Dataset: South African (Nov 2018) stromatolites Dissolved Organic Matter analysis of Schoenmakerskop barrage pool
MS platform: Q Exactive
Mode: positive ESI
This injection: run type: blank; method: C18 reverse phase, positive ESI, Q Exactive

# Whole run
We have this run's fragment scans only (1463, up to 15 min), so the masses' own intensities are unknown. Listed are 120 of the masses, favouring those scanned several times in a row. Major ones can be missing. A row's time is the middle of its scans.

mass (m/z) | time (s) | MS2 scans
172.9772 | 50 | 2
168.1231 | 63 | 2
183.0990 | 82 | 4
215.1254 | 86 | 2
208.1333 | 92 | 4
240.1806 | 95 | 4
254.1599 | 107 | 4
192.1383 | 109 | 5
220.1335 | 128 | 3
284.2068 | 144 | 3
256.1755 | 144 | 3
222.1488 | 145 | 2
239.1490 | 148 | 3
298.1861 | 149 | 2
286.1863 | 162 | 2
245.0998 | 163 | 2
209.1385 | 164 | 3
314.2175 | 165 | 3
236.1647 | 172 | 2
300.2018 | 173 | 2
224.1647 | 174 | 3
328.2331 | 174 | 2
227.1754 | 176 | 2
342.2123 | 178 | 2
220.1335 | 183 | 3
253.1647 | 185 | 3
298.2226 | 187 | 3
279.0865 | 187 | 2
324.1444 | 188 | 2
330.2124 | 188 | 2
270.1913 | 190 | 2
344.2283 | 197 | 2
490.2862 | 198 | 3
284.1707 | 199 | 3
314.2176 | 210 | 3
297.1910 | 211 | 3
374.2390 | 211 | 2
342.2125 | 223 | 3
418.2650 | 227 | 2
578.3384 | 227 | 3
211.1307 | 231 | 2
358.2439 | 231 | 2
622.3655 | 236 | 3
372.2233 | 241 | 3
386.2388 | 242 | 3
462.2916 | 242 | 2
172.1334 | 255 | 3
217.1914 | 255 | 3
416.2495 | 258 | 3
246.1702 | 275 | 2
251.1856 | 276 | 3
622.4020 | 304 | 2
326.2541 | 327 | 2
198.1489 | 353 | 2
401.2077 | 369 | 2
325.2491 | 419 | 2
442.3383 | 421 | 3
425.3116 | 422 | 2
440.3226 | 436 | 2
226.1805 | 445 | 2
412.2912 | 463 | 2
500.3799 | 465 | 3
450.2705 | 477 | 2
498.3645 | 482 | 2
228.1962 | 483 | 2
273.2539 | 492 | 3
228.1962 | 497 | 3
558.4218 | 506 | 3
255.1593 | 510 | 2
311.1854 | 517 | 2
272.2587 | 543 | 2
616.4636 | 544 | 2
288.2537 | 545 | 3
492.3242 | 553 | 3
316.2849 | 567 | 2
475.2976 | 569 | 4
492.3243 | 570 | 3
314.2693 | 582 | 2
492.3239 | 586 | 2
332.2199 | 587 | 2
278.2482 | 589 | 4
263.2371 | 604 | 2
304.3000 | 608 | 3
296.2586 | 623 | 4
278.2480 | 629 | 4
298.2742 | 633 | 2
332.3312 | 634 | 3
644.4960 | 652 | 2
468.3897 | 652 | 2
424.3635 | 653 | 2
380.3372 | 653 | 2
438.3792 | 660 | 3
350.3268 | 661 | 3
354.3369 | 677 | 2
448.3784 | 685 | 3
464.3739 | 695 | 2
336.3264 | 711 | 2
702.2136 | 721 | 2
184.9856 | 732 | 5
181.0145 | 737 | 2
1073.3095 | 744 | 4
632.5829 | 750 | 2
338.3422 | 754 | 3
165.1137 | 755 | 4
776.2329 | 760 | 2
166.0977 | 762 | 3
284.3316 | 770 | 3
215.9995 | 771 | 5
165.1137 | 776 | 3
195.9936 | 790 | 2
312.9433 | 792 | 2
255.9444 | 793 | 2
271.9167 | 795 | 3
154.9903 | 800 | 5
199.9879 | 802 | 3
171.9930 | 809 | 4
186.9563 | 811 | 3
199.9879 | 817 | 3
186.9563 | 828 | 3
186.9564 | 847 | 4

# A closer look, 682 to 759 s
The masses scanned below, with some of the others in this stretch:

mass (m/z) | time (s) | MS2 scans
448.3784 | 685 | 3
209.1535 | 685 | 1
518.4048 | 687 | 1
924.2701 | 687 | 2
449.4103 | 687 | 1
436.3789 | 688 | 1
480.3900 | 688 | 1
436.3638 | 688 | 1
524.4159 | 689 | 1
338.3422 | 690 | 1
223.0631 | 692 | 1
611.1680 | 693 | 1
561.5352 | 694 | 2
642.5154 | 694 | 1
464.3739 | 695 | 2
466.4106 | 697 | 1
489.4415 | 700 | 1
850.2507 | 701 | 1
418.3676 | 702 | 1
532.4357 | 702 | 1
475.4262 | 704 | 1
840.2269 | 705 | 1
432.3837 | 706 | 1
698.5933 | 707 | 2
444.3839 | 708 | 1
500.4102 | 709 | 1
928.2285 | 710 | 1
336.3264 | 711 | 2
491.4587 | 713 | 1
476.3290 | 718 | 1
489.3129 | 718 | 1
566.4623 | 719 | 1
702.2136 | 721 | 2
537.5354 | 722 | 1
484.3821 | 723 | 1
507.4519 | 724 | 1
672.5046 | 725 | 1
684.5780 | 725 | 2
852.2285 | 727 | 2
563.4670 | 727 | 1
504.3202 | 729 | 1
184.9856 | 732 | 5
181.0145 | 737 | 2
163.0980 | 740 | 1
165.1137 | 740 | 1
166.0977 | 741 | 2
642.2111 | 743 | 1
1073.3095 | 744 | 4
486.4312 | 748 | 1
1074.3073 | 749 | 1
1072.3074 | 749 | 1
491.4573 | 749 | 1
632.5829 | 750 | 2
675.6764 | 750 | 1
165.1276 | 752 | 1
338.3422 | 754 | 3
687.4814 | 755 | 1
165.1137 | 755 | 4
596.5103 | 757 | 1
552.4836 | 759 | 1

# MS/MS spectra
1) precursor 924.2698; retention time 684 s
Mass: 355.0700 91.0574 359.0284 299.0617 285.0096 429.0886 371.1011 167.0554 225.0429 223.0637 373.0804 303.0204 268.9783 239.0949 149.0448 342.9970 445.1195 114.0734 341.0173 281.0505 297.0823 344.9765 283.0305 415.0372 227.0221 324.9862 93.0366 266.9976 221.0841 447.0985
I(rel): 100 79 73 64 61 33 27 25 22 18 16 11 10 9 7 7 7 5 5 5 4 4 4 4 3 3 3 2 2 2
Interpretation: Reads as siloxane background ion. Confidence 0.95.

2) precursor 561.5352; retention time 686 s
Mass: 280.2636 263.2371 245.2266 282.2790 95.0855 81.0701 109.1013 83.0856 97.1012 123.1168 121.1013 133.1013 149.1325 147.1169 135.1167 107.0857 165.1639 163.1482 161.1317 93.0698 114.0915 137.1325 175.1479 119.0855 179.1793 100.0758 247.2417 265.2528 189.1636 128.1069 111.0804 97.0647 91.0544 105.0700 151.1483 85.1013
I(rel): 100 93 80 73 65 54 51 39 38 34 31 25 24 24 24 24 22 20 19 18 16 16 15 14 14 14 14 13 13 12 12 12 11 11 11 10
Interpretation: Candidate ion formulas, none certain: C36H69N2O2+, score 0.66. If C36H69N2O2+: assigned product ions: 282.2790 C18H36NO+, 280.2636 C18H34NO+, 265.2528 C18H33O+, 263.2371 C18H31O+, 247.2417 C18H31+, 245.2266 C18H29+, 189.1636 C14H21+, 179.1793 C13H23+, 175.1479 C13H19+, 165.1639 C12H21+, 163.1482 C12H19+, 161.1317 C12H17+, 151.1483 C11H19+, 149.1325 C11H17+, 147.1169 C11H15+, 137.1325 C10H17+, 135.1167 C10H15+, 133.1013 C10H13+, 128.1069 C7H14NO+, 123.1168 C9H15+, 121.1013 C9H13+, 119.0855 C9H11+, 114.0915 C6H12NO+, 111.0804 C7H11O+, 109.1013 C8H13+, 107.0857 C8H11+, 105.0700 C8H9+, 100.0758 C5H10NO+, 97.1012 C7H13+, 97.0647 C6H9O+, 95.0855 C7H11+, 93.0698 C7H9+, 91.0544 C7H7+, 85.1013 C6H13+, 83.0856 C6H11+, 81.0701 C6H9+.

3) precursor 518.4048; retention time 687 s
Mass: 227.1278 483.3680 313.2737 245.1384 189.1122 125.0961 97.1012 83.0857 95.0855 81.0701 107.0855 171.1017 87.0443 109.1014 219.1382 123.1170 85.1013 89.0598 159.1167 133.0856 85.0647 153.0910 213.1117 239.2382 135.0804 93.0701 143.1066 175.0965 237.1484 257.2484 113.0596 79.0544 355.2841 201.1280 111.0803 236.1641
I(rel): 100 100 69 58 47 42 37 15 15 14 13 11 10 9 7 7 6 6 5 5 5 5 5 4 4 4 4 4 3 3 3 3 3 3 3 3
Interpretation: Best ion formula, uncertain: C28H56NO7+.
Assigned peaks: 483.3680 C28H51O6+ loss of H2O + NH3; 313.2737 C19H37O3+; 245.1384 C12H21O5+; 227.1278 C12H19O4+; 219.1382 C14H19O2+; 213.1117 C11H17O4+; 189.1122 C9H17O4+; 171.1017 C9H15O3+; 159.1167 C12H15+; 153.0910 C9H13O2+; 143.1066 C8H15O2+; 135.0804 C9H11O+; 125.0961 C8H13O+; 123.1170 C9H15+; 109.1014 C8H13+; 107.0855 C8H11+; 97.1012 C7H13+; 95.0855 C7H11+; 93.0701 C7H9+; 87.0443 C4H7O2+; 85.1013 C6H13+; 85.0647 C5H9O+; 83.0857 C6H11+; 81.0701 C6H9+

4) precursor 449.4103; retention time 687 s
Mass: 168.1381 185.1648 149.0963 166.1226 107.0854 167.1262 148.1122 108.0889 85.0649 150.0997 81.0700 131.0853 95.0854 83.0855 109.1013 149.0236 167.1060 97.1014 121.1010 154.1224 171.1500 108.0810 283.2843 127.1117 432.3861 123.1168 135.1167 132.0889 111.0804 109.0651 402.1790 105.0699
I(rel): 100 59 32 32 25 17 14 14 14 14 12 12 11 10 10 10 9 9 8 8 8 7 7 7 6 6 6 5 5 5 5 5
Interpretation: Best ion formula, uncertain: C28H53N2O2+. Confidence 0.55.
Assigned peaks: 185.1648 C10H21N2O+; 171.1500 C9H19N2O+; 168.1381 C10H18NO+; 167.1060 C10H15O2+; 166.1226 C10H16NO+; 154.1224 C9H16NO+; 149.0963 C10H13O+; 148.1122 C10H14N+; 135.1167 C10H15+; 131.0853 C10H11+; 127.1117 C8H15O+; 123.1168 C9H15+; 121.1010 C9H13+; 111.0804 C7H11O+; 109.1013 C8H13+; 109.0651 C7H9O+; 108.0810 C7H10N+; 107.0854 C8H11+; 105.0699 C8H9+; 97.1014 C7H13+; 95.0854 C7H11+; 85.0649 C5H9O+; 83.0855 C6H11+; 81.0700 C6H9+

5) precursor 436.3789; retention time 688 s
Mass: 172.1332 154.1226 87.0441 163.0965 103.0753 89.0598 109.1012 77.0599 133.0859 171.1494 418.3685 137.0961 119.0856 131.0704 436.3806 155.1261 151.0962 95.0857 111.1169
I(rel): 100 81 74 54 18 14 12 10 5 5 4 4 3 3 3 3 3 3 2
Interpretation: C27H50NO3+; most likely C27H49NO3 as [M+H]+. No structure assigned. Confidence 0.88. Class: Carboxylic acids and derivatives.
Assigned peaks: 436.3806 C27H50NO3+ precursor; 418.3685 C27H48NO2+ loss of H2O; 172.1332 C9H18NO2+; 154.1226 C9H16NO+; 137.0961 C9H13O+; 109.1012 C8H13+; 103.0753 C5H11O2+; 87.0441 C4H7O2+; 77.0599 C3H9O2+

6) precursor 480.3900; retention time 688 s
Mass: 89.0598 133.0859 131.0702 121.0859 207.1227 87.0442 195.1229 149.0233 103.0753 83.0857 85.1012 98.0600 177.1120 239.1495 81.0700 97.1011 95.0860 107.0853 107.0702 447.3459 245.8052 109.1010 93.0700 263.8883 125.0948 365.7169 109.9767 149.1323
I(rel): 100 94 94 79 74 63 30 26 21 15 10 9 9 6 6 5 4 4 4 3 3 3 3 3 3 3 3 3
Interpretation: C25H54NO7+; most likely C25H50O7 as [M+NH4]+. No structure assigned. Confidence 0.95.
Assigned peaks: 239.1495 C10H23O6+; 207.1227 C9H19O5+; 195.1229 C8H19O5+; 131.0702 C6H11O3+; 121.0859 C5H13O3+; 103.0753 C5H11O2+; 97.1011 C7H13+; 95.0860 C7H11+; 87.0442 C4H7O2+; 85.1012 C6H13+; 83.0857 C6H11+; 81.0700 C6H9+

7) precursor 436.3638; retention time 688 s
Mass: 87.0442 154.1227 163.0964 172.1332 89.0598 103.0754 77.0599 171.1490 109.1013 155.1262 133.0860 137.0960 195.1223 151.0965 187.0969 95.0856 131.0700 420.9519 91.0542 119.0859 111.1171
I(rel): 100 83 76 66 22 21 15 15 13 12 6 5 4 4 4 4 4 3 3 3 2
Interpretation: Candidate ion formulas, none certain: C23H50NO6+, score 0.76. If C23H50NO6+: peaks explained: 195.1223 C8H19O5+, 172.1332 C9H18NO2+, 163.0964 C7H15O4+, 154.1227 C9H16NO+, 137.0960 C9H13O+, 109.1013 C8H13+, 103.0754 C5H11O2+, 87.0442 C4H7O2+, 77.0599 C3H9O2+.

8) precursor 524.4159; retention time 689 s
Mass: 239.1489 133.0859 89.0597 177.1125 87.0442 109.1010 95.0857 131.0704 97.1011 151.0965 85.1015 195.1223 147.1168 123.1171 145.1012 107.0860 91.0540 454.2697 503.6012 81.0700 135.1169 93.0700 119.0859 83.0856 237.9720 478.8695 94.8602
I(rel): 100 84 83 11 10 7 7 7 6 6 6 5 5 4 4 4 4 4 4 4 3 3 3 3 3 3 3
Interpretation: C27H58NO8+; most likely C27H54O8 as [M+NH4]+. No structure assigned. Confidence 0.94.
Assigned peaks: 239.1489 C10H23O6+; 195.1223 C8H19O5+; 151.0965 C6H15O4+; 147.1168 C11H15+; 145.1012 C11H13+; 131.0704 C6H11O3+; 123.1171 C9H15+; 109.1010 C8H13+; 97.1011 C7H13+; 95.0857 C7H11+; 87.0442 C4H7O2+; 85.1015 C6H13+

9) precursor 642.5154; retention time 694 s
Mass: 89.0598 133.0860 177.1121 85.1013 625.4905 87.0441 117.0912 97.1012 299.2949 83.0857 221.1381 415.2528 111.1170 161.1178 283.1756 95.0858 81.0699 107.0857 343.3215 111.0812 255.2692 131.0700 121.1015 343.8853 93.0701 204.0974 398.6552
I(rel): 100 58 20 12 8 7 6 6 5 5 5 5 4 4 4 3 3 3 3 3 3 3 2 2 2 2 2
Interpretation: Tentatively CCCCCCCCCCCCCCCOCCOCCOCCOCCOCCOCCOCCOCCOCCO or a related isomer (C33H68O10, [M+NH4]+). Confidence 0.51. Class: Organooxygen compounds.
Assigned peaks: 625.4905 C33H69O10+ loss of NH3; 415.2528 C18H39O10+; 299.2949 C19H39O2+; 221.1381 C10H21O5+; 177.1121 C8H17O4+; 133.0860 C6H13O3+; 117.0912 C6H13O2+; 111.1170 C8H15+; 97.1012 C7H13+; 89.0598 C4H9O2+; 87.0441 C4H7O2+; 85.1013 C6H13+; 83.0857 C6H11+

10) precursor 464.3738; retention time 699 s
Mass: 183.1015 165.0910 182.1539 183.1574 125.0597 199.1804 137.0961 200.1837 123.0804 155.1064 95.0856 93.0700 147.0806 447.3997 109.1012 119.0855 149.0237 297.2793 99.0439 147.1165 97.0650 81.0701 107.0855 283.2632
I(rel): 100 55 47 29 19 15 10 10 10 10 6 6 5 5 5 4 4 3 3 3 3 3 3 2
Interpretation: Composition C28H50NO4+; not identified further. Confidence 0.91.
Assigned peaks: 183.1015 C10H15O3+; 182.1539 C11H20NO+; 165.0910 C10H13O2+; 155.1064 C9H15O2+; 147.0806 C10H11O+; 137.0961 C9H13O+; 125.0597 C7H9O2+; 123.0804 C8H11O+; 119.0855 C9H11+; 109.1012 C8H13+; 95.0856 C7H11+; 93.0700 C7H9+

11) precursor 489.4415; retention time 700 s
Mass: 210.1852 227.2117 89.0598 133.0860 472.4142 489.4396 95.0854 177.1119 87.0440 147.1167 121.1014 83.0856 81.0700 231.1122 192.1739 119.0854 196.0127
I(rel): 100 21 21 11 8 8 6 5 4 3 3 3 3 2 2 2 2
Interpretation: Composition C31H57N2O2+; not identified further. Confidence 0.99.
Assigned peaks: 489.4396 C31H57N2O2+ precursor; 472.4142 C31H54NO2+ loss of NH3; 227.2117 C13H27N2O+; 210.1852 C13H24NO+; 95.0854 C7H11+

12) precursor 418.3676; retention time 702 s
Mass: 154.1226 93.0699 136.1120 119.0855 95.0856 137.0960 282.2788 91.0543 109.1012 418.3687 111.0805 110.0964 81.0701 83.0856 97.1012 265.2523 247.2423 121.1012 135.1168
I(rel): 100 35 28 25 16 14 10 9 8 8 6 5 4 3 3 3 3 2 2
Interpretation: Best ion formula, uncertain: C27H48NO2+. Confidence 0.60.
Assigned peaks: 418.3687 C27H48NO2+ precursor; 282.2788 C18H36NO+; 154.1226 C9H16NO+; 137.0960 C9H13O+; 136.1120 C9H14N+; 119.0855 C9H11+; 111.0805 C7H11O+; 110.0964 C7H12N+; 109.1012 C8H13+; 95.0856 C7H11+; 93.0699 C7H9+; 91.0543 C7H7+

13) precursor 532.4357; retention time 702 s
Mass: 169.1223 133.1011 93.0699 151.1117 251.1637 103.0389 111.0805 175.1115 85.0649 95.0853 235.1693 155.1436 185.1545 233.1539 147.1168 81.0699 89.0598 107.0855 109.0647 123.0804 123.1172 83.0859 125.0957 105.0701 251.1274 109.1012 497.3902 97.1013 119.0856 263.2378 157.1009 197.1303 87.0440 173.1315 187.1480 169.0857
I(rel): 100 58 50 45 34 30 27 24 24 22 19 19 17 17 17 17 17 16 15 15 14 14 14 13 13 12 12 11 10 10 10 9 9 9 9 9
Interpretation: C33H58NO4+; most likely C33H54O4 as [M+NH4]+. No structure assigned. Confidence 0.86.
Assigned peaks: 263.2378 C18H31O+; 251.1637 C15H23O3+; 251.1274 C14H19O4+; 235.1693 C15H23O2+; 233.1539 C15H21O2+; 187.1480 C14H19+; 185.1545 C11H21O2+; 175.1115 C12H15O+; 169.1223 C10H17O2+; 169.0857 C9H13O3+; 157.1009 C12H13+; 155.1436 C10H19O+; 151.1117 C10H15O+; 147.1168 C11H15+; 133.1011 C10H13+; 125.0957 C8H13O+; 123.1172 C9H15+; 123.0804 C8H11O+; 119.0856 C9H11+; 111.0805 C7H11O+; 109.1012 C8H13+; 109.0647 C7H9O+; 107.0855 C8H11+; 105.0701 C8H9+; 103.0389 C4H7O3+; 97.1013 C7H13+; 95.0853 C7H11+; 93.0699 C7H9+; 87.0440 C4H7O2+; 85.0649 C5H9O+; 83.0859 C6H11+; 81.0699 C6H9+

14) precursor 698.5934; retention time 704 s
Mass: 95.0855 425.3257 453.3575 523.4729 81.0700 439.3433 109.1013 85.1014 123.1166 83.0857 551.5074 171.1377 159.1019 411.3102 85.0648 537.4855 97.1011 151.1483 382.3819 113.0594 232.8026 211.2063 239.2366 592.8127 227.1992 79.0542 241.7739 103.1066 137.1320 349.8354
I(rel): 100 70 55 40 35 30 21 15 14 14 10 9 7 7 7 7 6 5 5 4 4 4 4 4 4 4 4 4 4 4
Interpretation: Best ion formula, uncertain: C41H80NO7+.
Assigned peaks: 551.5074 C38H65NO+•; 523.4729 C33H63O4+; 453.3575 C27H49O5+; 439.3433 C26H47O5+; 425.3257 C25H45O5+; 411.3102 C24H43O5+; 211.2063 C14H27O+; 171.1377 C10H19O2+; 159.1019 C8H15O3+; 151.1483 C11H19+; 123.1166 C9H15+; 113.0594 C6H9O2+; 109.1013 C8H13+; 97.1011 C7H13+; 95.0855 C7H11+; 85.1014 C6H13+; 85.0648 C5H9O+; 83.0857 C6H11+; 81.0700 C6H9+

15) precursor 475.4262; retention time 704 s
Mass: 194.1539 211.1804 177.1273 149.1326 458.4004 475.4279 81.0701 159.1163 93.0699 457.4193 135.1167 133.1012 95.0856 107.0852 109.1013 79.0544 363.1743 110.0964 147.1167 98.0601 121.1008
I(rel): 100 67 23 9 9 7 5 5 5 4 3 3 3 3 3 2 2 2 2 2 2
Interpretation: Best ion formula, uncertain: C30H55N2O2+. Confidence 0.81.
Assigned peaks: 475.4279 C30H55N2O2+ precursor; 458.4004 C30H52NO2+ loss of NH3; 211.1804 C12H23N2O+; 194.1539 C12H20NO+; 177.1273 C12H17O+; 159.1163 C12H15+; 149.1326 C11H17+; 93.0699 C7H9+; 81.0701 C6H9+

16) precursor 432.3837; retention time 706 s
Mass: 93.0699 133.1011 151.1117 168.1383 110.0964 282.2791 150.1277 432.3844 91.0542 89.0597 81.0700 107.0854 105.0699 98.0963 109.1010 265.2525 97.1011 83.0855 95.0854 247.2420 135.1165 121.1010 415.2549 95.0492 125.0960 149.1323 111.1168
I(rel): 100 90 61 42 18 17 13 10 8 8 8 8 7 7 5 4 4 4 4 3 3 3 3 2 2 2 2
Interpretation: C28H50NO2+; most likely C28H49NO2 as [M+H]+. No structure assigned. Confidence 0.77.
Assigned peaks: 432.3844 C28H50NO2+ precursor; 282.2791 C18H36NO+; 265.2525 C18H33O+; 168.1383 C10H18NO+; 151.1117 C10H15O+; 150.1277 C10H16N+; 133.1011 C10H13+; 110.0964 C7H12N+; 109.1010 C8H13+; 107.0854 C8H11+; 105.0699 C8H9+; 98.0963 C6H12N+; 97.1011 C7H13+; 93.0699 C7H9+; 91.0542 C7H7+; 83.0855 C6H11+; 81.0700 C6H9+

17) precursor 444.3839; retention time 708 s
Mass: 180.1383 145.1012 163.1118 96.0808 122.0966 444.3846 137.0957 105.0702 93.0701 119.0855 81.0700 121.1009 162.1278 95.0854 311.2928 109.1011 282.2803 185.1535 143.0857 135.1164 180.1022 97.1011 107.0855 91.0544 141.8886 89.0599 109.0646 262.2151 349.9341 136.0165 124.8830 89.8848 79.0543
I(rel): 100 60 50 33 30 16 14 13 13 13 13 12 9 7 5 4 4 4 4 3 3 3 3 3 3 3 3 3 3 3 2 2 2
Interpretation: Best ion formula, uncertain: C29H50NO2+. Confidence 0.72.
Assigned peaks: 444.3846 C29H50NO2+ precursor; 180.1383 C11H18NO+; 163.1118 C11H15O+; 162.1278 C11H16N+; 145.1012 C11H13+; 137.0957 C9H13O+; 122.0966 C8H12N+; 121.1009 C9H13+; 119.0855 C9H11+; 109.1011 C8H13+; 105.0702 C8H9+; 96.0808 C6H10N+; 95.0854 C7H11+; 93.0701 C7H9+; 81.0700 C6H9+

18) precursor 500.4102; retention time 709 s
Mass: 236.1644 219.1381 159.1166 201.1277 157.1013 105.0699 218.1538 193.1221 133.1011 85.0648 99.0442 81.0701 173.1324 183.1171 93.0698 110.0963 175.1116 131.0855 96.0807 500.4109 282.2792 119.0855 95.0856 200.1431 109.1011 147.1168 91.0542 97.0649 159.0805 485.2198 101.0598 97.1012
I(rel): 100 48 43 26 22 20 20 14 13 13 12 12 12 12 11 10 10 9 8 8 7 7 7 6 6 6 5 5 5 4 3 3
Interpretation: Best ion formula, uncertain: C32H54NO3+. Confidence 0.77.
Assigned peaks: 500.4109 C32H54NO3+ precursor; 282.2792 C18H36NO+; 236.1644 C14H22NO2+; 219.1381 C14H19O2+; 218.1538 C14H20NO+; 201.1277 C14H17O+; 200.1431 C14H18N+; 193.1221 C12H17O2+; 183.1171 C14H15+; 175.1116 C12H15O+; 173.1324 C13H17+; 159.1166 C12H15+; 159.0805 C11H11O+; 157.1013 C12H13+; 147.1168 C11H15+; 133.1011 C10H13+; 131.0855 C10H11+; 119.0855 C9H11+; 110.0963 C7H12N+; 109.1011 C8H13+; 105.0699 C8H9+; 99.0442 C5H7O2+; 97.0649 C6H9O+; 96.0807 C6H10N+; 95.0856 C7H11+; 93.0698 C7H9+; 91.0542 C7H7+; 85.0648 C5H9O+; 81.0701 C6H9+

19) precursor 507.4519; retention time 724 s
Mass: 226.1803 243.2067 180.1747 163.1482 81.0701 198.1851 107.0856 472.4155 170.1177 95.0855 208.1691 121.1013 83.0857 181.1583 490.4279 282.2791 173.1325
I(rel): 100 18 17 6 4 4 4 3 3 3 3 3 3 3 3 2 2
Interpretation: Composition C31H59N2O3+; not identified further. Confidence 0.96.
Assigned peaks: 243.2067 C13H27N2O2+; 226.1803 C13H24NO2+; 180.1747 C12H22N+; 163.1482 C12H19+

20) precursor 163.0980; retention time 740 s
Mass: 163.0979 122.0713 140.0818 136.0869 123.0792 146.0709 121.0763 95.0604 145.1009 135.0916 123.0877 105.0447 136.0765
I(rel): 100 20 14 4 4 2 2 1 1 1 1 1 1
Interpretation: Composition C8H11N4+; not identified further. Confidence 1.00.
Assigned peaks: 163.0979 C8H11N4+ precursor; 146.0709 C8H8N3+ loss of NH3; 136.0869 C7H10N3+ loss of HCN; 123.0792 C6H9N3+•; 122.0713 C6H8N3+ loss of C2H3N; 121.0763 C7H9N2+ loss of CH2N2; 95.0604 C5H7N2+ loss of C3H4N2

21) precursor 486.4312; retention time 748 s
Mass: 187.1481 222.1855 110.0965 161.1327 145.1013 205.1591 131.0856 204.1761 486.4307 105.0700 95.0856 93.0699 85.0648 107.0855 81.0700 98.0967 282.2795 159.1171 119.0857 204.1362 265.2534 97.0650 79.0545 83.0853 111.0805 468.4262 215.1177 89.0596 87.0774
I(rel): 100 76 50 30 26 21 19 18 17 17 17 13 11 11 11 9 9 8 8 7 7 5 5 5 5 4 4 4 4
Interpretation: Composition C32H56NO2+; not identified further. Confidence 0.98.
Assigned peaks: 486.4307 C32H56NO2+ precursor; 282.2795 C18H36NO+; 265.2534 C18H33O+; 222.1855 C14H24NO+; 205.1591 C14H21O+; 187.1481 C14H19+; 161.1327 C12H17+; 159.1171 C12H15+; 145.1013 C11H13+; 131.0856 C10H11+; 119.0857 C9H11+; 111.0805 C7H11O+; 110.0965 C7H12N+; 107.0855 C8H11+; 105.0700 C8H9+; 98.0967 C6H12N+; 97.0650 C6H9O+; 95.0856 C7H11+; 93.0699 C7H9+; 85.0648 C5H9O+; 83.0853 C6H11+; 81.0700 C6H9+; 79.0545 C6H7+

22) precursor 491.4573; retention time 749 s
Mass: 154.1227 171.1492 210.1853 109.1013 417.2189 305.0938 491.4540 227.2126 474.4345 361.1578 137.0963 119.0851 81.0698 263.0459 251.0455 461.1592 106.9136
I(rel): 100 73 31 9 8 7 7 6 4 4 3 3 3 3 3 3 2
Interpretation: Composition C31H59N2O2+; not identified further. Confidence 0.94.
Assigned peaks: 491.4540 C31H59N2O2+ precursor; 227.2126 C13H27N2O+; 210.1853 C13H24NO+; 171.1492 C9H19N2O+; 154.1227 C9H16NO+; 109.1013 C8H13+

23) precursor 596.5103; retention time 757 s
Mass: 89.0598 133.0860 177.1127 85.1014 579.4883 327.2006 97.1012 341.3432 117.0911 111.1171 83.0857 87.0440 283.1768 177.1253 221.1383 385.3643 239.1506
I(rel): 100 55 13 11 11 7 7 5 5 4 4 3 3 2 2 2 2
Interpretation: C32H70NO8+; most likely C32H66O8 as [M+NH4]+. No structure assigned. Confidence 0.96. Class: Organooxygen compounds.
Structure candidates for C32H66O8 [M+NH4]+, most likely first: CCCCCCCCCCCCCCCCCCOCCOCCOCCOCCOCCOCCOCCO (0.51); none of these (0.49)
Assigned peaks: 327.2006 C14H31O8+; 117.0911 C6H13O2+; 111.1171 C8H15+; 97.1012 C7H13+; 85.1014 C6H13+

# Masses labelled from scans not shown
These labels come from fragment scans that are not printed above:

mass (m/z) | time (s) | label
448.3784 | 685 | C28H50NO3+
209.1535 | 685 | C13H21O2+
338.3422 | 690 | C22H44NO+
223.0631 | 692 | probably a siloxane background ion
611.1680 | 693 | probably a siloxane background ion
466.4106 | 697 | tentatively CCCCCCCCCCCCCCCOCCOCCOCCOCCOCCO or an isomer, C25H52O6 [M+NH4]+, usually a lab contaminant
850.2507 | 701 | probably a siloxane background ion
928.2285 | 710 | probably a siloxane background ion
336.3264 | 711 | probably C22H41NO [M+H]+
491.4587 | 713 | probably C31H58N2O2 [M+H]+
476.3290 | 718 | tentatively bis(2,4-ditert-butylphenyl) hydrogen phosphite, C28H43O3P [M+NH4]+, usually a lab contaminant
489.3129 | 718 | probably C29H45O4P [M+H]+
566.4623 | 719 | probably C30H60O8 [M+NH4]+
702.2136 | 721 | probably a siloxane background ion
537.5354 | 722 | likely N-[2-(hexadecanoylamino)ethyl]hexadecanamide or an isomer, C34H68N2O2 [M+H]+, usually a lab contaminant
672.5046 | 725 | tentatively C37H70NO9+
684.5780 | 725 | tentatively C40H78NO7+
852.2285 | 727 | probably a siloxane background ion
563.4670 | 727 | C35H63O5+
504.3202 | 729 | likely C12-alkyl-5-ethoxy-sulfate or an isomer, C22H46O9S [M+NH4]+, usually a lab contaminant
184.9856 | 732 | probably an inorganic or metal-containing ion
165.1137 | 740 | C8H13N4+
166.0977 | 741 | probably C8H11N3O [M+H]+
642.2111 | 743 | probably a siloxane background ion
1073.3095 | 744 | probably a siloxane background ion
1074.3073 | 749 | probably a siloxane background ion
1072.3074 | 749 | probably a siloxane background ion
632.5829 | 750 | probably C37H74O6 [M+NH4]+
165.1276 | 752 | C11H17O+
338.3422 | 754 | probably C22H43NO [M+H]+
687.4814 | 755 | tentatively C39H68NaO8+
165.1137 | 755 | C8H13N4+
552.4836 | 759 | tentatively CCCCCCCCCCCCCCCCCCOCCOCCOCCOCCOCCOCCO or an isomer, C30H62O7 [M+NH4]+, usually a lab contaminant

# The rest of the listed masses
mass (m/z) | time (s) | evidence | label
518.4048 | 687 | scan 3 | tentatively C28H56NO7+
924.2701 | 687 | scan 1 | probably a siloxane background ion
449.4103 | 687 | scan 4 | tentatively C28H53N2O2+
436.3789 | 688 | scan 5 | probably C27H49NO3 [M+H]+
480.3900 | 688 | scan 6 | probably C25H50O7 [M+NH4]+
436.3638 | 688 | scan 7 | no label
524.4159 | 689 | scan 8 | probably C27H54O8 [M+NH4]+
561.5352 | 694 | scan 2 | no label
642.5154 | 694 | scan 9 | tentatively CCCCCCCCCCCCCCCOCCOCCOCCOCCOCCOCCOCCOCCOCCO or an isomer, C33H68O10 [M+NH4]+, usually a lab contaminant
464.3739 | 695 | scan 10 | C28H50NO4+
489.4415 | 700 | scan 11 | C31H57N2O2+
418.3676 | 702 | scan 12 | tentatively C27H48NO2+
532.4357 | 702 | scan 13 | probably C33H54O4 [M+NH4]+
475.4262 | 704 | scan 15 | tentatively C30H55N2O2+
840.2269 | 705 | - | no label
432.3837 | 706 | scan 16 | probably C28H49NO2 [M+H]+
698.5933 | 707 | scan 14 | tentatively C41H80NO7+
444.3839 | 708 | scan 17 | tentatively C29H50NO2+
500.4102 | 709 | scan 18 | tentatively C32H54NO3+
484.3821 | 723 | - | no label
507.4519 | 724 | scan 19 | C31H59N2O3+
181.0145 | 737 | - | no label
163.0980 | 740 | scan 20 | C8H11N4+
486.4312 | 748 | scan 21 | C32H56NO2+
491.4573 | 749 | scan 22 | C31H59N2O2+
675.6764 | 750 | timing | probably [2M+H]+ of the molecule that gives 338.3422 (C22H43NO)
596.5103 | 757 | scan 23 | probably C32H66O8 [M+NH4]+

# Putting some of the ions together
- At 754 s, 2 masses probably come from one molecule, C22H43NO: 338.3422 [M+H]+ and 675.6764 [2M+H]+.